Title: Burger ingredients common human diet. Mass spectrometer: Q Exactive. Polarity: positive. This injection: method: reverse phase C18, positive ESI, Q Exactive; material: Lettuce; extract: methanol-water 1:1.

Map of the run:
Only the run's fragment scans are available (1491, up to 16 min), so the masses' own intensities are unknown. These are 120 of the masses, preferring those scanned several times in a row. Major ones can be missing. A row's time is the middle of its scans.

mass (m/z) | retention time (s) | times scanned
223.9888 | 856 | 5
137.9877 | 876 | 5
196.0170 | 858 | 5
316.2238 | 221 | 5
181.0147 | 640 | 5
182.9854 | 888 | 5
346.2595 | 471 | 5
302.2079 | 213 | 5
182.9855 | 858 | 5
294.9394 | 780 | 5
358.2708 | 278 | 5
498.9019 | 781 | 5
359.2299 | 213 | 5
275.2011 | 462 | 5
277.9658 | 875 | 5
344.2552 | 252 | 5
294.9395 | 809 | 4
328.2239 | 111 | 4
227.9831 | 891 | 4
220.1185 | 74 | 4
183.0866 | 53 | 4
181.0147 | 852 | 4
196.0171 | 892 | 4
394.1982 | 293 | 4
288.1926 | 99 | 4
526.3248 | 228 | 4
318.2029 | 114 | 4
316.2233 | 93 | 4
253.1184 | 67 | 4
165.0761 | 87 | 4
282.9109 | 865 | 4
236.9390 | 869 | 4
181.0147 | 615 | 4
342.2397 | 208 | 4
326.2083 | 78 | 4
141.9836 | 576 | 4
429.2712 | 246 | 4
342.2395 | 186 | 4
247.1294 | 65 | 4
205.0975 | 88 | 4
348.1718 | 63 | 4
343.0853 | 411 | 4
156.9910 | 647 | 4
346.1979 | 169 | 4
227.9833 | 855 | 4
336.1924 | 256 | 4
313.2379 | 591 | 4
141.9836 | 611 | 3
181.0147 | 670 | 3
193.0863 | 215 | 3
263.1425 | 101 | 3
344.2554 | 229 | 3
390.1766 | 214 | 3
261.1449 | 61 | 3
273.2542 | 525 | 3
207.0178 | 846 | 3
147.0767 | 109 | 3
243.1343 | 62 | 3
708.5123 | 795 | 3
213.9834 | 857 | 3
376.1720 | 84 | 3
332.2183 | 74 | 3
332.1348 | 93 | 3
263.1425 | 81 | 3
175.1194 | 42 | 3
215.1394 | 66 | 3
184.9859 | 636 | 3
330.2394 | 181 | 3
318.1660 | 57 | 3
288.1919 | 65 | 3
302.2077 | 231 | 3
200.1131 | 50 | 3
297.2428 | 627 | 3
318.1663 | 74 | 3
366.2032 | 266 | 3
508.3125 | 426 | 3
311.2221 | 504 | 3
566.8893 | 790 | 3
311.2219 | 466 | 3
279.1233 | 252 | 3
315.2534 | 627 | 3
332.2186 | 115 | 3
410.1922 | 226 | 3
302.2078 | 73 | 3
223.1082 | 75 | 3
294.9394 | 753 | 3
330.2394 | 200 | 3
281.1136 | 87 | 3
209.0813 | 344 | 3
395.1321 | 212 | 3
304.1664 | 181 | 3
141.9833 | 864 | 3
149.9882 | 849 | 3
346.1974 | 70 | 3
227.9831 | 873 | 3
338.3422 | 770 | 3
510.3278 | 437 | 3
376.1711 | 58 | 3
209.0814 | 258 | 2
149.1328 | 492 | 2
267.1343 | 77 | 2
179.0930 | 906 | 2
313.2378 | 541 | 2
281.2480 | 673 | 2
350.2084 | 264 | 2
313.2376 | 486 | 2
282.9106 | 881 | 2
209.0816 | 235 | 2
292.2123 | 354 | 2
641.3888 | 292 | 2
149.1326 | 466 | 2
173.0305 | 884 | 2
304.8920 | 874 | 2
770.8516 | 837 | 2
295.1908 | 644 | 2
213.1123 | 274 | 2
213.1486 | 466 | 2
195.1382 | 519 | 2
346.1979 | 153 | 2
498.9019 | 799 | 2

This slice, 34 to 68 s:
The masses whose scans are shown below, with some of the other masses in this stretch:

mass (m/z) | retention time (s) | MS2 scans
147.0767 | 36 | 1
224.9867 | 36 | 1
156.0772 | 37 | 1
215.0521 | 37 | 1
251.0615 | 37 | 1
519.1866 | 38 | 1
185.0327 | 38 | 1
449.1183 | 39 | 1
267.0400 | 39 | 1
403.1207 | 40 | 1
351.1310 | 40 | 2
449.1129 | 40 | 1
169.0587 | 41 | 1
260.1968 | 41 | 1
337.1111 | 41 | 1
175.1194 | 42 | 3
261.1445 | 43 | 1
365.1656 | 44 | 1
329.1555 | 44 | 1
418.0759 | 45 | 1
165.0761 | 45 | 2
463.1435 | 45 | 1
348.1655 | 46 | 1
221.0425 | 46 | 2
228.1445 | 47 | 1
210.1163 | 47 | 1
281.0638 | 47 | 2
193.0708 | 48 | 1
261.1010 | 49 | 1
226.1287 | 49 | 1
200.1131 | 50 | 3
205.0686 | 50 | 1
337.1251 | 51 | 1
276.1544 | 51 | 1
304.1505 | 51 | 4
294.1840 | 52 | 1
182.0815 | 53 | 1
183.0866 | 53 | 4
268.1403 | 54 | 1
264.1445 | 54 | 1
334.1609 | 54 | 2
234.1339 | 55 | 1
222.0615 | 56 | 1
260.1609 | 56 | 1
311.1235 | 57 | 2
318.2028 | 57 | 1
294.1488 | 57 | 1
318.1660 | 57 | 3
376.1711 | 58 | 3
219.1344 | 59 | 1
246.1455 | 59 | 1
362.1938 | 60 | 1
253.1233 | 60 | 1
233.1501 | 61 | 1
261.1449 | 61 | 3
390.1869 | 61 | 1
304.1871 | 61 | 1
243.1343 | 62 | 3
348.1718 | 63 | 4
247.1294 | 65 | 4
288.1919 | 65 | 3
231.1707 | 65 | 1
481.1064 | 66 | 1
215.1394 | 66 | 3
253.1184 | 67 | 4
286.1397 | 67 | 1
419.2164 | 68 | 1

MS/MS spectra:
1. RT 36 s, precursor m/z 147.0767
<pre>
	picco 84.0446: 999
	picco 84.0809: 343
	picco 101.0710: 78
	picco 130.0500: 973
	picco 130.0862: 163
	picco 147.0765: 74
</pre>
[M+H]+ of Glutamine (C5H10N2O3); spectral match. NC(=O)CCC(N)C(=O)O. Class: Organic acids and derivatives / Carboxylic acids and derivatives.
Assigned peaks: m/z 84.0446 C4H6NO+ loss of CH5NO2; m/z 101.0710 C4H9N2O+ loss of CH2O2; m/z 130.0500 C5H8NO3+ loss of NH3; m/z 147.0765 precursor

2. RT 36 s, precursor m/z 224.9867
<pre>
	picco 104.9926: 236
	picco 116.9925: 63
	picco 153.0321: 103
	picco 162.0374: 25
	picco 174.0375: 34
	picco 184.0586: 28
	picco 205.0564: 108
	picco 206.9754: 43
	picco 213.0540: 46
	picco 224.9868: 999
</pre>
Losses from the precursor: H2O to 206.9754.

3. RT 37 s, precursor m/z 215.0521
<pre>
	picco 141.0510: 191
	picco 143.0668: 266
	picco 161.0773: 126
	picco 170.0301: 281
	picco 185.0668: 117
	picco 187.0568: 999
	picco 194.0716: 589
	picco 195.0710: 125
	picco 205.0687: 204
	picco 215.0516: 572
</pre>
Losses from the precursor: CO to 187.0568, CH3NO to 170.0301, C2H2O3 to 141.0510.

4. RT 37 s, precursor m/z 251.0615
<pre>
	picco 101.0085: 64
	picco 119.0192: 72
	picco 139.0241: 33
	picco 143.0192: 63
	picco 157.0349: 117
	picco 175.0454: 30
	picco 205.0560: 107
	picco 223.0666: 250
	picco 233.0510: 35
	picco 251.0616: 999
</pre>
Losses from the precursor: H2O to 233.0510, CO to 223.0666, CH2O2 to 205.0560, C5H8O4 to 119.0192.

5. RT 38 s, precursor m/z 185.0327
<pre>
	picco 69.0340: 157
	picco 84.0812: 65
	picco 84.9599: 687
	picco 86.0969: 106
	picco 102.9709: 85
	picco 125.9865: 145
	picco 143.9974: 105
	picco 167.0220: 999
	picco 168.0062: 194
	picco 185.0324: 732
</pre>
Appears at about the same time as scan 1, and the two masses fit one molecule, C5H10N2O3, as [M+H]+ there and [M+K]+ here. [M+K]+ of C5H10N2O3, probably Glutamine, NC(=O)CCC(N)C(=O)O. (p = 0.87). Likely class: Carboxylic acids and derivatives. This ion alone may not settle the call.
Assigned peaks: m/z 69.0340 C4H5O+; m/z 167.0220 C5H8KN2O2+ loss of H2O; m/z 168.0062 C5H7KNO3+ loss of NH3; m/z 185.0324 precursor

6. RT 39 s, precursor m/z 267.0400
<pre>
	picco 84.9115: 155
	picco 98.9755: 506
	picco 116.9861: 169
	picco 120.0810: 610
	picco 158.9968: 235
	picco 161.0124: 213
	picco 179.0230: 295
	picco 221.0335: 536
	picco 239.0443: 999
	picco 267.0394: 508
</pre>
Likely metal adduct ion. (p = 0.61)

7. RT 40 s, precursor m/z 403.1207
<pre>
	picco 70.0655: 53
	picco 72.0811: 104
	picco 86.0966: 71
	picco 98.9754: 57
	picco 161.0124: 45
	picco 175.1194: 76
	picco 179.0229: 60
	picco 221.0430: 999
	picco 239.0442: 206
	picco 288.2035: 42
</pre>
Small ions: 86.0966 C5H12N+, 72.0811 C4H10N+, 70.0655 C4H8N+.

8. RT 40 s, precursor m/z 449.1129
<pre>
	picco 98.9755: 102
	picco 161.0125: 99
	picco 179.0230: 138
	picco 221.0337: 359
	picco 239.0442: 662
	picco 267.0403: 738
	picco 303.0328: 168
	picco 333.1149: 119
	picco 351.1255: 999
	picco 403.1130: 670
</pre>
Unknown.

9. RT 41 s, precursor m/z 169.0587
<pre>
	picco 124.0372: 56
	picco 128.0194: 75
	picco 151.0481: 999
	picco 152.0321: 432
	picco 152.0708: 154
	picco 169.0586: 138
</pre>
Comes out with scan 1, and together they fit one molecule, C5H10N2O3, as [M+H]+ there and [M+Na]+ here. [M+Na]+ of C5H10N2O3, probably Glutamine, NC(=O)CCC(N)C(=O)O. (p = 0.88). Likely class: Carboxylic acids and derivatives.
Assigned peaks: m/z 124.0372 C4H7NNaO2+ loss of CH3NO; m/z 151.0481 C5H8N2NaO2+ loss of H2O; m/z 152.0321 C5H7NNaO3+ loss of NH3; m/z 169.0586 precursor
Candidates for C5H10N2O3 [M+Na]+, with the chance of each: Glutamine, NC(=O)CCC(N)C(=O)O (88%); other (12%)

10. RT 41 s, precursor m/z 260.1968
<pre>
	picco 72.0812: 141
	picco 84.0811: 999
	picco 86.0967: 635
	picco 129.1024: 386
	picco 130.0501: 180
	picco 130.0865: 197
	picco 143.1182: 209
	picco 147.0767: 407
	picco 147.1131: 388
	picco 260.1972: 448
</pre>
Likely formula C12H25N3O3 ([M+H]+, ion C12H26N3O3+). (p = 0.96). Likely class: Carboxylic acids and derivatives.
Assigned peaks: m/z 72.0812 C4H10N+; m/z 84.0811 C5H10N+; m/z 86.0967 C5H12N+; m/z 129.1024 C6H13N2O+; m/z 130.0501 C5H8NO3+; m/z 130.0865 C6H12NO2+; m/z 143.1182 C7H15N2O+; m/z 147.0767 C5H11N2O3+; m/z 147.1131 C6H15N2O2+; m/z 260.1972 precursor
Candidates for C12H25N3O3 [M+H]+, with the chance of each: Lysyl-Isoleucine, CCC(C)C(NC(=O)C(N)CCCCN)C(=O)O (9%); isoleucyl-lysine, CCC(C)C(N)C(=O)NC(CCCCN)C(=O)O (5%); H-Lys-Leu-OH, CC(C)CC(NC(=O)C(N)CCCCN)C(=O)O (5%); 6-amino-2-(2-aminohexanoylamino)hexanoic acid, CCCCC(N)C(=O)NC(CCCCN)C(=O)O (3%); other (78%)

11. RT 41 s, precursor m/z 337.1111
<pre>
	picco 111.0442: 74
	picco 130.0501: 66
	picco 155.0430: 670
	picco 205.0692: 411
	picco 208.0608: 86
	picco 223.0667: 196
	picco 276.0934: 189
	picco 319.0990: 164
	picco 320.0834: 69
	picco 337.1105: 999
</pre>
Losses from the precursor: C5H8O4 to 205.0692. Small ions: 130.0501 C5H8NO3+, 111.0442 C6H7O2+.

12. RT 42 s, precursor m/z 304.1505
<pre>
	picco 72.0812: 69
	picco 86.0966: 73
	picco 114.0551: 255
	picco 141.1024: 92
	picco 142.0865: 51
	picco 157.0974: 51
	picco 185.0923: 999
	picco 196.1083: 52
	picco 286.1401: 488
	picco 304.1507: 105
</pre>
[M+H]+ of C12H21N3O6, probably Nicotianamine, NC(CCNC(CCN1CCC1C(=O)O)C(=O)O)C(=O)O. (p = 0.75). Likely class: Carboxylic acids and derivatives.
Assigned peaks: m/z 72.0812 C4H10N+; m/z 86.0966 C5H12N+; m/z 114.0551 C5H8NO2+ (piece *CN1CCC1C(=O)O); m/z 141.1024 C7H13N2O+; m/z 142.0865 C7H12NO2+; m/z 157.0974 C7H13N2O2+; m/z 185.0923 C8H13N2O3+; m/z 196.1083 C9H14N3O2+; m/z 286.1401 C12H20N3O5+ loss of H2O; m/z 304.1507 precursor
Candidates for C12H21N3O6 [M+H]+, with the chance of each: Nicotianamine, NC(CCNC(CCN1CCC1C(=O)O)C(=O)O)C(=O)O (75%); other (25%)

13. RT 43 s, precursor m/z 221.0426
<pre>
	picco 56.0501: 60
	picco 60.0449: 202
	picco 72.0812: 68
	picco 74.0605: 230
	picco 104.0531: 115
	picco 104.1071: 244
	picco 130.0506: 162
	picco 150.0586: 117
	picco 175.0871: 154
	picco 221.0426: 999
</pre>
Small ions: 130.0506 C5H8NO3+, 74.0605 C3H8NO+, 72.0812 C4H10N+, 60.0449 C2H6NO+, 56.0501 C3H6N+.

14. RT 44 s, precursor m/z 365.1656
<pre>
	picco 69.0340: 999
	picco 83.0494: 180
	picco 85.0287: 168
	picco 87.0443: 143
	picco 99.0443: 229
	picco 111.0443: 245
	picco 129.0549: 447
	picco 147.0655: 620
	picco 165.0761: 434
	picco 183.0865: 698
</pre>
Best ion formula, uncertain: C12H29O12+. This ion alone may not settle the call. (p = 0.89).
Assigned peaks: m/z 69.0340 C4H5O+; m/z 83.0494 C5H7O+; m/z 85.0287 C4H5O2+; m/z 87.0443 C4H7O2+; m/z 99.0443 C5H7O2+; m/z 111.0443 C6H7O2+; m/z 129.0549 C6H9O3+; m/z 147.0655 C6H11O4+; m/z 165.0761 C6H13O5+; m/z 183.0865 C6H15O6+

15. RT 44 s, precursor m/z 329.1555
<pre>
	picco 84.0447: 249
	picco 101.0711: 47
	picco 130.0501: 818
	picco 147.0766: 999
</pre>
Small ions: 147.0766 C5H11N2O3+, 84.0447 C4H6NO+. Often a marker: 84.0447 (glutamate or glutamine fragment); isomers are possible.

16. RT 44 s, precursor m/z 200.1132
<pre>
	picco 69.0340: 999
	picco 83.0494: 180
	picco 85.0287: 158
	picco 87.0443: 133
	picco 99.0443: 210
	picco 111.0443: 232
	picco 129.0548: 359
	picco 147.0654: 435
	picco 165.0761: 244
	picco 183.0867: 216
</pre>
Level 3: C6H14O6 | [M+NH4]+ | Mannitol or isomer | OCC(O)C(O)C(O)C(O)CO. (Organooxygen compounds).
Assigned peaks: m/z 69.0340 C4H5O+; m/z 83.0494 C5H7O+; m/z 85.0287 C4H5O2+; m/z 87.0443 C4H7O2+; m/z 99.0443 C5H7O2+; m/z 111.0443 C6H7O2+; m/z 129.0548 C6H9O3+; m/z 147.0654 C6H11O4+ loss of 2 H2O + NH3; m/z 165.0761 C6H13O5+ loss of H2O + NH3; m/z 183.0867 C6H15O6+ loss of NH3

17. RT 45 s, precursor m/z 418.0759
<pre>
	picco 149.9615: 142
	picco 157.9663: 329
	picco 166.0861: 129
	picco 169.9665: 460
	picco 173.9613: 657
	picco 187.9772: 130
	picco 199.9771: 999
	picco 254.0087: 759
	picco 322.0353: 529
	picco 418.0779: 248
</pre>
Likely inorganic or metal-containing ion. (p = 0.80)

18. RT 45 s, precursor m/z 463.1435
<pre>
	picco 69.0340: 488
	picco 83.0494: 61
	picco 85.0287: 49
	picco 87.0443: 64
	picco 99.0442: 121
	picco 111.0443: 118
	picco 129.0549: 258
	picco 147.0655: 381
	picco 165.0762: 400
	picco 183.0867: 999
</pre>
Ranked ion formulas (unconfirmed): C17H28NaO13+, score 0.59; C23H27O8S+, score 0.29. Top candidate: [M+Na]+ of C17H28O13. If C17H28NaO13+: peaks explained: 183.0867 C6H15O6+, 165.0762 C6H13O5+, 147.0655 C6H11O4+, 129.0549 C6H9O3+, 111.0443 C6H7O2+, 99.0442 C5H7O2+, 87.0443 C4H7O2+, 85.0287 C4H5O2+, 83.0494 C5H7O+, 69.0340 C4H5O+.

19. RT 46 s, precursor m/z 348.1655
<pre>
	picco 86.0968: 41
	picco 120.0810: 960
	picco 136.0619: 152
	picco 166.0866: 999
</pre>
Small ions: 166.0866 C9H12NO2+, 120.0810 C8H10N+. Often a marker: 120.0810 (phenylalanine immonium); isomers are possible. Ranked ion formulas (unconfirmed): C15H26NO8+, score 0.69. Top candidate: [M+NH4]+ of C15H22O8.

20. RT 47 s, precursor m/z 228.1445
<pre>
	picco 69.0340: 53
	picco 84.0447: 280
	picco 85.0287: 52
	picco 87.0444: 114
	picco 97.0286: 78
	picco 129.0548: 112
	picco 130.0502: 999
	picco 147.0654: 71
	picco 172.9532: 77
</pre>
No annotation.

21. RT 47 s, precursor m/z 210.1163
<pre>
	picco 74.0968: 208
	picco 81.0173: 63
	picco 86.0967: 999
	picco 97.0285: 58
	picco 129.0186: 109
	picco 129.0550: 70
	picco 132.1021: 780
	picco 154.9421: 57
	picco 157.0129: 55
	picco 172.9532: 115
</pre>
Ranked ion formulas (unconfirmed): C8H20NO3S+, score 0.63. If C8H20NO3S+: fragments: 132.1021 C6H14NO2+, 97.0285 C5H5O2+, 86.0967 C5H12N+, 74.0968 C4H12N+.

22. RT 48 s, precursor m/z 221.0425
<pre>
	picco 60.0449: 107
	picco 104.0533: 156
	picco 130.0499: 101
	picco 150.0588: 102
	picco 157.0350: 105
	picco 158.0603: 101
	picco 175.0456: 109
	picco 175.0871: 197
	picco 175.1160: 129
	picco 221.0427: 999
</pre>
Comes out with scan 16, and together they fit one molecule, C6H14O6, as [M+NH4]+ there and [M+K]+ here. Without that clue: Small ions: 130.0499 C5H8NO3+, 60.0449 C2H6NO+.

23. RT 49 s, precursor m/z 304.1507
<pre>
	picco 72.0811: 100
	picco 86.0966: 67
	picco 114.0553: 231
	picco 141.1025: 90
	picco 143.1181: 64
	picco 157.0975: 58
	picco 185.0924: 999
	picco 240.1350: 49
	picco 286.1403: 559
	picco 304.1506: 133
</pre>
[M+H]+ of C12H21N3O6, probably Nicotianamine, NC(CCNC(CCN1CCC1C(=O)O)C(=O)O)C(=O)O. (p = 0.74). Likely class: Carboxylic acids and derivatives.
Assigned peaks: m/z 72.0811 C4H10N+; m/z 86.0966 C5H12N+; m/z 114.0553 C5H8NO2+ (piece *CN1CCC1C(=O)O); m/z 141.1025 C7H13N2O+; m/z 143.1181 C7H15N2O+; m/z 157.0975 C7H13N2O2+; m/z 185.0924 C8H13N2O3+; m/z 240.1350 C11H18N3O3+ loss of CH2O2 + H2O; m/z 286.1403 C12H20N3O5+ loss of H2O; m/z 304.1506 precursor
Candidates for C12H21N3O6 [M+H]+, with the chance of each: Nicotianamine, NC(CCNC(CCN1CCC1C(=O)O)C(=O)O)C(=O)O (74%); other (26%)

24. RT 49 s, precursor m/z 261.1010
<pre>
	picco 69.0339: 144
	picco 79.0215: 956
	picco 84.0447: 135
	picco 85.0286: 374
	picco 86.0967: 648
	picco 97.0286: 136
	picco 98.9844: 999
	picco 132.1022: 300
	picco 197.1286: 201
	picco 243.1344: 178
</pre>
Small ions: 132.1022 C6H14NO2+, 97.0286 C5H5O2+, 86.0967 C5H12N+, 85.0286 C4H5O2+, 84.0447 C4H6NO+, 69.0339 C4H5O+. Often a marker: 86.0967 (leucine or isoleucine immonium); isomers are possible.

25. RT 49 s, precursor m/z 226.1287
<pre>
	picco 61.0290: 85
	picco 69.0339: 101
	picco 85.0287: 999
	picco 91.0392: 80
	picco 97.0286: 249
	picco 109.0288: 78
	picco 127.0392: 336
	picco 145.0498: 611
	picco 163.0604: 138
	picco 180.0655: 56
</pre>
[M+NH4]+ of C8H16O6; a weak lead is Eleutheroside C, CCOC1OC(CO)C(O)C(O)C1O or something close to it. (p = 0.63). Likely class: Organooxygen compounds.
Assigned peaks: m/z 61.0290 C2H5O2+; m/z 69.0339 C4H5O+; m/z 85.0287 C4H5O2+; m/z 91.0392 C3H7O3+; m/z 97.0286 C5H5O2+; m/z 109.0288 C6H5O2+; m/z 127.0392 C6H7O3+; m/z 145.0498 C6H9O4+; m/z 163.0604 C6H11O5+

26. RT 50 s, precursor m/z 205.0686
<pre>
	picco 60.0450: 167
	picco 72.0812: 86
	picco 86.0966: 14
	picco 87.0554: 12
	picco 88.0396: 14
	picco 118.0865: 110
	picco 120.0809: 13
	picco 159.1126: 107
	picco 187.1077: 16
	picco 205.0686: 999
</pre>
Best ion formula, uncertain: C6H14NaO6+. A better scan would help confirm this.

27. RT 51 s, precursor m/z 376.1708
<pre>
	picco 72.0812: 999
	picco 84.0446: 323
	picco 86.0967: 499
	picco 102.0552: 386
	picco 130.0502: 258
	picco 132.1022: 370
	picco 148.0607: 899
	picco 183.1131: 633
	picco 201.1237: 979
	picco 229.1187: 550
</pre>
[M+H]+ of C15H25N3O8; a weak lead is Glu-Val-Glu, CC(C)C(NC(=O)C(N)CCC(=O)O)C(=O)NC(CCC(=O)O)C(=O)O or something close to it. (p = 0.62). Likely class: Polypeptides.
Assigned peaks: m/z 72.0812 C4H10N+; m/z 84.0446 C4H6NO+; m/z 86.0967 C5H12N+; m/z 102.0552 C4H8NO2+; m/z 130.0502 C5H8NO3+; m/z 132.1022 C6H14NO2+; m/z 148.0607 C5H10NO4+; m/z 183.1131 C9H15N2O2+; m/z 201.1237 C9H17N2O3+; m/z 229.1187 C10H17N2O4+

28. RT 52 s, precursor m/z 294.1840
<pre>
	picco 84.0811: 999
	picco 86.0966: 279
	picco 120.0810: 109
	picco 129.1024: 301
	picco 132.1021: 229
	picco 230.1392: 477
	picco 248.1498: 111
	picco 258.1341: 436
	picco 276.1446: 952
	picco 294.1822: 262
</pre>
Small ions: 132.1021 C6H14NO2+, 129.1024 C6H13N2O+, 120.0810 C8H10N+, 86.0966 C5H12N+, 84.0811 C5H10N+. Often a marker: 86.0966 (leucine or isoleucine immonium), 84.0811 (lysine or pipecolate immonium); isomers are possible.

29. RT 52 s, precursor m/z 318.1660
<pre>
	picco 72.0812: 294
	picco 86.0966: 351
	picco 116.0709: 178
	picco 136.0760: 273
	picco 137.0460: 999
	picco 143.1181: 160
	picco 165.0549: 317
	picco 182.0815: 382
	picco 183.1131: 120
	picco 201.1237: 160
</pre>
Likely formula C13H23N3O6 ([M+H]+, ion C13H24N3O6+). (p = 0.97).
Assigned peaks: m/z 72.0812 C4H10N+; m/z 86.0966 C5H12N+; m/z 116.0709 C5H10NO2+; m/z 136.0760 C8H10NO+; m/z 143.1181 C7H15N2O+; m/z 165.0549 C9H9O3+; m/z 182.0815 C9H12NO3+; m/z 183.1131 C9H15N2O2+; m/z 201.1237 C9H17N2O3+

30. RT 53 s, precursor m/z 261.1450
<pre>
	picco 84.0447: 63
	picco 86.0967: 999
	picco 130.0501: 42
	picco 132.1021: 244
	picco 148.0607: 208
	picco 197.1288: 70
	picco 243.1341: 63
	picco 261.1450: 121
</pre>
[M+H]+ of C11H20N2O5; probably Leu-Glu, CC(C)CC(N)C(=O)NC(CCC(=O)O)C(=O)O or a near isomer. (p = 0.86). Likely class: Carboxylic acids and derivatives.
Assigned peaks: m/z 84.0447 C4H6NO+; m/z 86.0967 C5H12N+; m/z 130.0501 C5H8NO3+; m/z 132.1021 C6H14NO2+; m/z 148.0607 C5H10NO4+; m/z 197.1288 C10H17N2O2+ loss of CH2O2 + H2O; m/z 243.1341 C11H19N2O4+ loss of H2O; m/z 261.1450 precursor

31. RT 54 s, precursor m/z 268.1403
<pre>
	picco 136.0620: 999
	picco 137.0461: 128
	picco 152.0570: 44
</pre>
Likely formula C11H17N5O3 ([M+H]+, ion C11H18N5O3+). A better scan would help confirm this. (p = 0.80).
Assigned peaks: m/z 136.0620 C5H6N5+; m/z 137.0461 C5H5N4O+; m/z 152.0570 C5H6N5O+

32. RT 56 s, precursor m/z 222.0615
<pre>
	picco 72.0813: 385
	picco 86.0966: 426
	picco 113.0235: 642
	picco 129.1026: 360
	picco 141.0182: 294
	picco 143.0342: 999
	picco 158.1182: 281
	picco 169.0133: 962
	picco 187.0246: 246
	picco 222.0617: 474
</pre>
Best ion formula, uncertain: C7H12NO7+. The call may need more than this one scan. (p = 0.81).
Assigned peaks: m/z 113.0235 C5H5O3+; m/z 141.0182 C6H5O4+; m/z 143.0342 C6H7O4+ loss of CH5NO3; m/z 169.0133 C7H5O5+ loss of 2 H2O + NH3; m/z 187.0246 C7H7O6+ loss of H2O + NH3; m/z 222.0617 precursor

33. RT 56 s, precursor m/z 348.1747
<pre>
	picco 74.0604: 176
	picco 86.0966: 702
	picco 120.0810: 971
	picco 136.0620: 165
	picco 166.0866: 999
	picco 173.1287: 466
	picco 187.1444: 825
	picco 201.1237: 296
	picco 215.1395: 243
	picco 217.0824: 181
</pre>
Best ion formula, uncertain: C14H26N3O7+. (p = 0.76).
Assigned peaks: m/z 74.0604 C3H8NO+; m/z 86.0966 C5H12N+; m/z 120.0810 C8H10N+; m/z 166.0866 C9H12NO2+; m/z 173.1287 C8H17N2O2+; m/z 187.1444 C9H19N2O2+; m/z 201.1237 C9H17N2O3+; m/z 215.1395 C10H19N2O3+; m/z 217.0824 C8H13N2O5+

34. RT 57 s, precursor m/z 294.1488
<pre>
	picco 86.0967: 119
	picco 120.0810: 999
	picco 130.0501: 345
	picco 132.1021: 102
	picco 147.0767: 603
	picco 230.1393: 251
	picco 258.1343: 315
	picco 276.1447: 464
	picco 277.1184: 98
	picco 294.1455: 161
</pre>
Small ions: 147.0767 C5H11N2O3+, 132.1021 C6H14NO2+, 130.0501 C5H8NO3+, 120.0810 C8H10N+, 86.0967 C5H12N+. Often a marker: 120.0810 (phenylalanine immonium); isomers are possible.

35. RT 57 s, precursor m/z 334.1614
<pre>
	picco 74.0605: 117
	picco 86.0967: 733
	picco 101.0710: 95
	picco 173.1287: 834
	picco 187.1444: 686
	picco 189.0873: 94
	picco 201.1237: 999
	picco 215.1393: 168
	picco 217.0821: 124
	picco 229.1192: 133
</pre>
Likely formula C13H23N3O7 ([M+H]+, ion C13H24N3O7+). (p = 0.97). Likely class: Polypeptides.
Assigned peaks: m/z 74.0605 C3H8NO+; m/z 86.0967 C5H12N+; m/z 101.0710 C4H9N2O+; m/z 173.1287 C8H17N2O2+; m/z 187.1444 C9H19N2O2+; m/z 189.0873 C7H13N2O4+; m/z 201.1237 C9H17N2O3+; m/z 215.1393 C10H19N2O3+; m/z 217.0821 C8H13N2O5+; m/z 229.1192 C10H17N2O4+
Candidates for C13H23N3O7 [M+H]+, with the chance of each: Ser-Leu-Asp, CC(C)CC(NC(=O)C(N)CO)C(=O)NC(CC(=O)O)C(=O)O (11%); Ser-Ile-Asp, CCC(C)C(NC(=O)C(N)CO)C(=O)NC(CC(=O)O)C(=O)O (3%); other (86%)

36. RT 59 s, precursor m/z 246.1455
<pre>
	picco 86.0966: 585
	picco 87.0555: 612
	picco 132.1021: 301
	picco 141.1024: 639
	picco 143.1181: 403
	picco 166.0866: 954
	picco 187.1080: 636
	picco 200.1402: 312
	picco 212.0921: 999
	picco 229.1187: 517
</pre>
Likely formula C10H19N3O4 ([M+H]+, ion C10H20N3O4+). (p = 0.99). Likely class: Carboxylic acids and derivatives.
Assigned peaks: m/z 86.0966 C5H12N+; m/z 87.0555 C3H7N2O+; m/z 132.1021 C6H14NO2+; m/z 141.1024 C7H13N2O+; m/z 143.1181 C7H15N2O+; m/z 166.0866 C9H12NO2+; m/z 187.1080 C8H15N2O3+ loss of C2H5NO; m/z 200.1402 C9H18N3O2+ loss of CH2O2; m/z 229.1187 C10H17N2O4+ loss of NH3
Candidates for C10H19N3O4 [M+H]+, with the chance of each: Asparaginyl-Isoleucine, CCC(C)C(NC(=O)C(N)CC(N)=O)C(=O)O (18%); Asn-Leu, CC(C)CC(NC(=O)C(N)CC(N)=O)C(=O)O (4%); other (78%)

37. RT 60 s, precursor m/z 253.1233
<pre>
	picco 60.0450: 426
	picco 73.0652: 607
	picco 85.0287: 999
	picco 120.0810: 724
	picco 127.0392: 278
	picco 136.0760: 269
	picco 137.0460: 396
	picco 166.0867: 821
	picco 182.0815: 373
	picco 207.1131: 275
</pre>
Small ions: 120.0810 C8H10N+, 73.0652 C4H9O+, 60.0450 C2H6NO+. Often a marker: 120.0810 (phenylalanine immonium); isomers are possible.

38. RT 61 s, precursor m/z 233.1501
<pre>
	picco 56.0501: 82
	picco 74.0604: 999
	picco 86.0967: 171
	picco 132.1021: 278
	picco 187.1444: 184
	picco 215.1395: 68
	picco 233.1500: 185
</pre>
Likely formula C10H20N2O4 ([M+H]+, ion C10H21N2O4+). (p = 0.99). Likely class: Carboxylic acids and derivatives.
Assigned peaks: m/z 56.0501 C3H6N+; m/z 74.0604 C3H8NO+; m/z 86.0967 C5H12N+; m/z 132.1021 C6H14NO2+; m/z 187.1444 C9H19N2O2+ loss of CH2O2; m/z 215.1395 C10H19N2O3+ loss of H2O; m/z 233.1500 precursor

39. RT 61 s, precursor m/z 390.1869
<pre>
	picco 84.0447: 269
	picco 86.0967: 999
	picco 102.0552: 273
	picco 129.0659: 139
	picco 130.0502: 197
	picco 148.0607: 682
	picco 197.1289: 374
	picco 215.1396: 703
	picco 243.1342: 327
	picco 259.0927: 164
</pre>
[M+H]+ of C16H27N3O8; a weak lead is Glu-Leu-Glu, CC(C)CC(NC(=O)C(N)CCC(=O)O)C(=O)NC(CCC(=O)O)C(=O)O or something close to it. (p = 0.62). Likely class: Polypeptides.
Assigned peaks: m/z 84.0447 C4H6NO+; m/z 86.0967 C5H12N+; m/z 102.0552 C4H8NO2+; m/z 129.0659 C5H9N2O2+; m/z 130.0502 C5H8NO3+; m/z 148.0607 C5H10NO4+; m/z 197.1289 C10H17N2O2+; m/z 215.1396 C10H19N2O3+; m/z 243.1342 C11H19N2O4+; m/z 259.0927 C10H15N2O6+

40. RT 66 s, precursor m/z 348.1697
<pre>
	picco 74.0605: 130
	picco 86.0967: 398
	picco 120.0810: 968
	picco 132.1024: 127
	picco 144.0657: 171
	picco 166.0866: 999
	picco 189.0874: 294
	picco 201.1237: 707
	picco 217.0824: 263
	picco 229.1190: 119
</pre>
Small ions: 166.0866 C9H12NO2+, 144.0657 C6H10NO3+, 132.1024 C6H14NO2+, 120.0810 C8H10N+, 86.0967 C5H12N+, 74.0605 C3H8NO+. Often a marker: 120.0810 (phenylalanine immonium), 86.0967 (leucine or isoleucine immonium); isomers are possible.

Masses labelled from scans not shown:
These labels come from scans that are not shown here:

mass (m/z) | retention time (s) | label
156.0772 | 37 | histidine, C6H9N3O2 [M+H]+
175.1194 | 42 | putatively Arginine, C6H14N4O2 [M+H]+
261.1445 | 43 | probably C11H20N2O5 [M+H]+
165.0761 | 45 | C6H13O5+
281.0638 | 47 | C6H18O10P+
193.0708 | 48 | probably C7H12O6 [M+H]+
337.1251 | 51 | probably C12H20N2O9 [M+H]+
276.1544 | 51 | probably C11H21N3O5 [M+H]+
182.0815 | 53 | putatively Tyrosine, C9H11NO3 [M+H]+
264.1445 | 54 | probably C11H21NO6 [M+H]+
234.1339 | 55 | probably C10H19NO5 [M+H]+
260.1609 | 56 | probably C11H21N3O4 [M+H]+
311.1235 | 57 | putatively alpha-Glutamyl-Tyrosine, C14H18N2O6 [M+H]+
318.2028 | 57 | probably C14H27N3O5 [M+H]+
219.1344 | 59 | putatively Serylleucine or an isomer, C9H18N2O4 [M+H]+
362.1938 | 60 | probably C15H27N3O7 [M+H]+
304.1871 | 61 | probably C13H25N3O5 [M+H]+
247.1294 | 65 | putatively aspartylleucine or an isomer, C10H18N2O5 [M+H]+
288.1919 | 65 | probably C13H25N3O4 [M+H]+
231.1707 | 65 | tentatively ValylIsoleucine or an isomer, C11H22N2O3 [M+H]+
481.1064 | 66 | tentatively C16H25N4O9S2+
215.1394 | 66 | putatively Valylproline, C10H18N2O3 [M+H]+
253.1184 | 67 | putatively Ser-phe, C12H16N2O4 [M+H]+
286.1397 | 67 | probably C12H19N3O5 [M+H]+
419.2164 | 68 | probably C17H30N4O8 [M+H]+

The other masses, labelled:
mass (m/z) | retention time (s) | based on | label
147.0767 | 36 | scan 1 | putatively Glutamine, C5H10N2O3 [M+H]+
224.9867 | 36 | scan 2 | unknown
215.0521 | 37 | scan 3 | unknown
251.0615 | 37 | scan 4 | unknown
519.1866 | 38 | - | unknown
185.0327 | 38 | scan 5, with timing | probably [M+K]+ of the molecule that gives 147.0767 (putatively Glutamine)
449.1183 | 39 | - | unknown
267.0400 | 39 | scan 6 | probably a metal adduct ion
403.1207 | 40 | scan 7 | unknown
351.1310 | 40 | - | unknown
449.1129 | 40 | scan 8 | unknown
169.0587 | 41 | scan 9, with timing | probably [M+Na]+ of the molecule that gives 147.0767 (putatively Glutamine)
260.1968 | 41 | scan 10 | probably C12H25N3O3 [M+H]+
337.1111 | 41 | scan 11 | unknown
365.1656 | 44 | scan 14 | tentatively C12H29O12+
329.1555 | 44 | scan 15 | unknown
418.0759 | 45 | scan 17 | probably an inorganic or metal-containing ion
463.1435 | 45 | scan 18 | unknown
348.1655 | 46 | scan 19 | unknown
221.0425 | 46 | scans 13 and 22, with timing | probably [M+K]+ of the molecule that gives 200.1131 (tentatively Mannitol or an isomer)
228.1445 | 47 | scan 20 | unknown
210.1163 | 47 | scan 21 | unknown
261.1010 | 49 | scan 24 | unknown
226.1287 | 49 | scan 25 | tentatively Eleutheroside C or an isomer, C8H16O6 [M+NH4]+
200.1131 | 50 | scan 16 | tentatively Mannitol or an isomer, C6H14O6 [M+NH4]+
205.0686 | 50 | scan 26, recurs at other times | tentatively C6H14NaO6+ (perhaps background, or a peak's tail)
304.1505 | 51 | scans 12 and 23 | likely Nicotianamine, C12H21N3O6 [M+H]+
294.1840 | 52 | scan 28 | unknown
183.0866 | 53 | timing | probably [M+H]+ of the molecule that gives 200.1131 (tentatively Mannitol or an isomer)
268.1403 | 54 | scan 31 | probably C11H17N5O3 [M+H]+
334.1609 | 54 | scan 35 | probably C13H23N3O7 [M+H]+
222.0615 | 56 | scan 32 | tentatively C7H12NO7+
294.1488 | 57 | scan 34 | unknown
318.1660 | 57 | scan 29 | probably C13H23N3O6 [M+H]+
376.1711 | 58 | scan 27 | tentatively Glu-Val-Glu or an isomer, C15H25N3O8 [M+H]+
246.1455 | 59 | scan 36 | probably C10H19N3O4 [M+H]+
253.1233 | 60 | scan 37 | unknown
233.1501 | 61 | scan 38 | probably C10H20N2O4 [M+H]+
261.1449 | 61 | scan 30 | likely Leu-Glu or an isomer, C11H20N2O5 [M+H]+
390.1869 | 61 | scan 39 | tentatively Glu-Leu-Glu or an isomer, C16H27N3O8 [M+H]+
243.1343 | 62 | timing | probably [M+H-H2O]+ of the molecule that gives 261.1449 (likely Leu-Glu or an isomer)
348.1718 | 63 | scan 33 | tentatively C14H26N3O7+

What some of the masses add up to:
- At 36 s, 3 masses probably come from one molecule, putatively Glutamine (C5H10N2O3): 147.0767 [M+H]+, 169.0587 [M+Na]+ and 185.0327 [M+K]+.
- At 50 s, 3 masses probably come from one molecule, tentatively Mannitol or an isomer (C6H14O6): 200.1131 [M+NH4]+, 183.0866 [M+H]+ and 221.0425 [M+K]+.
- At 61 s, 2 masses probably come from one molecule, likely Leu-Glu or an isomer (C11H20N2O5): 261.1449 [M+H]+ and 243.1343 [M+H-H2O]+.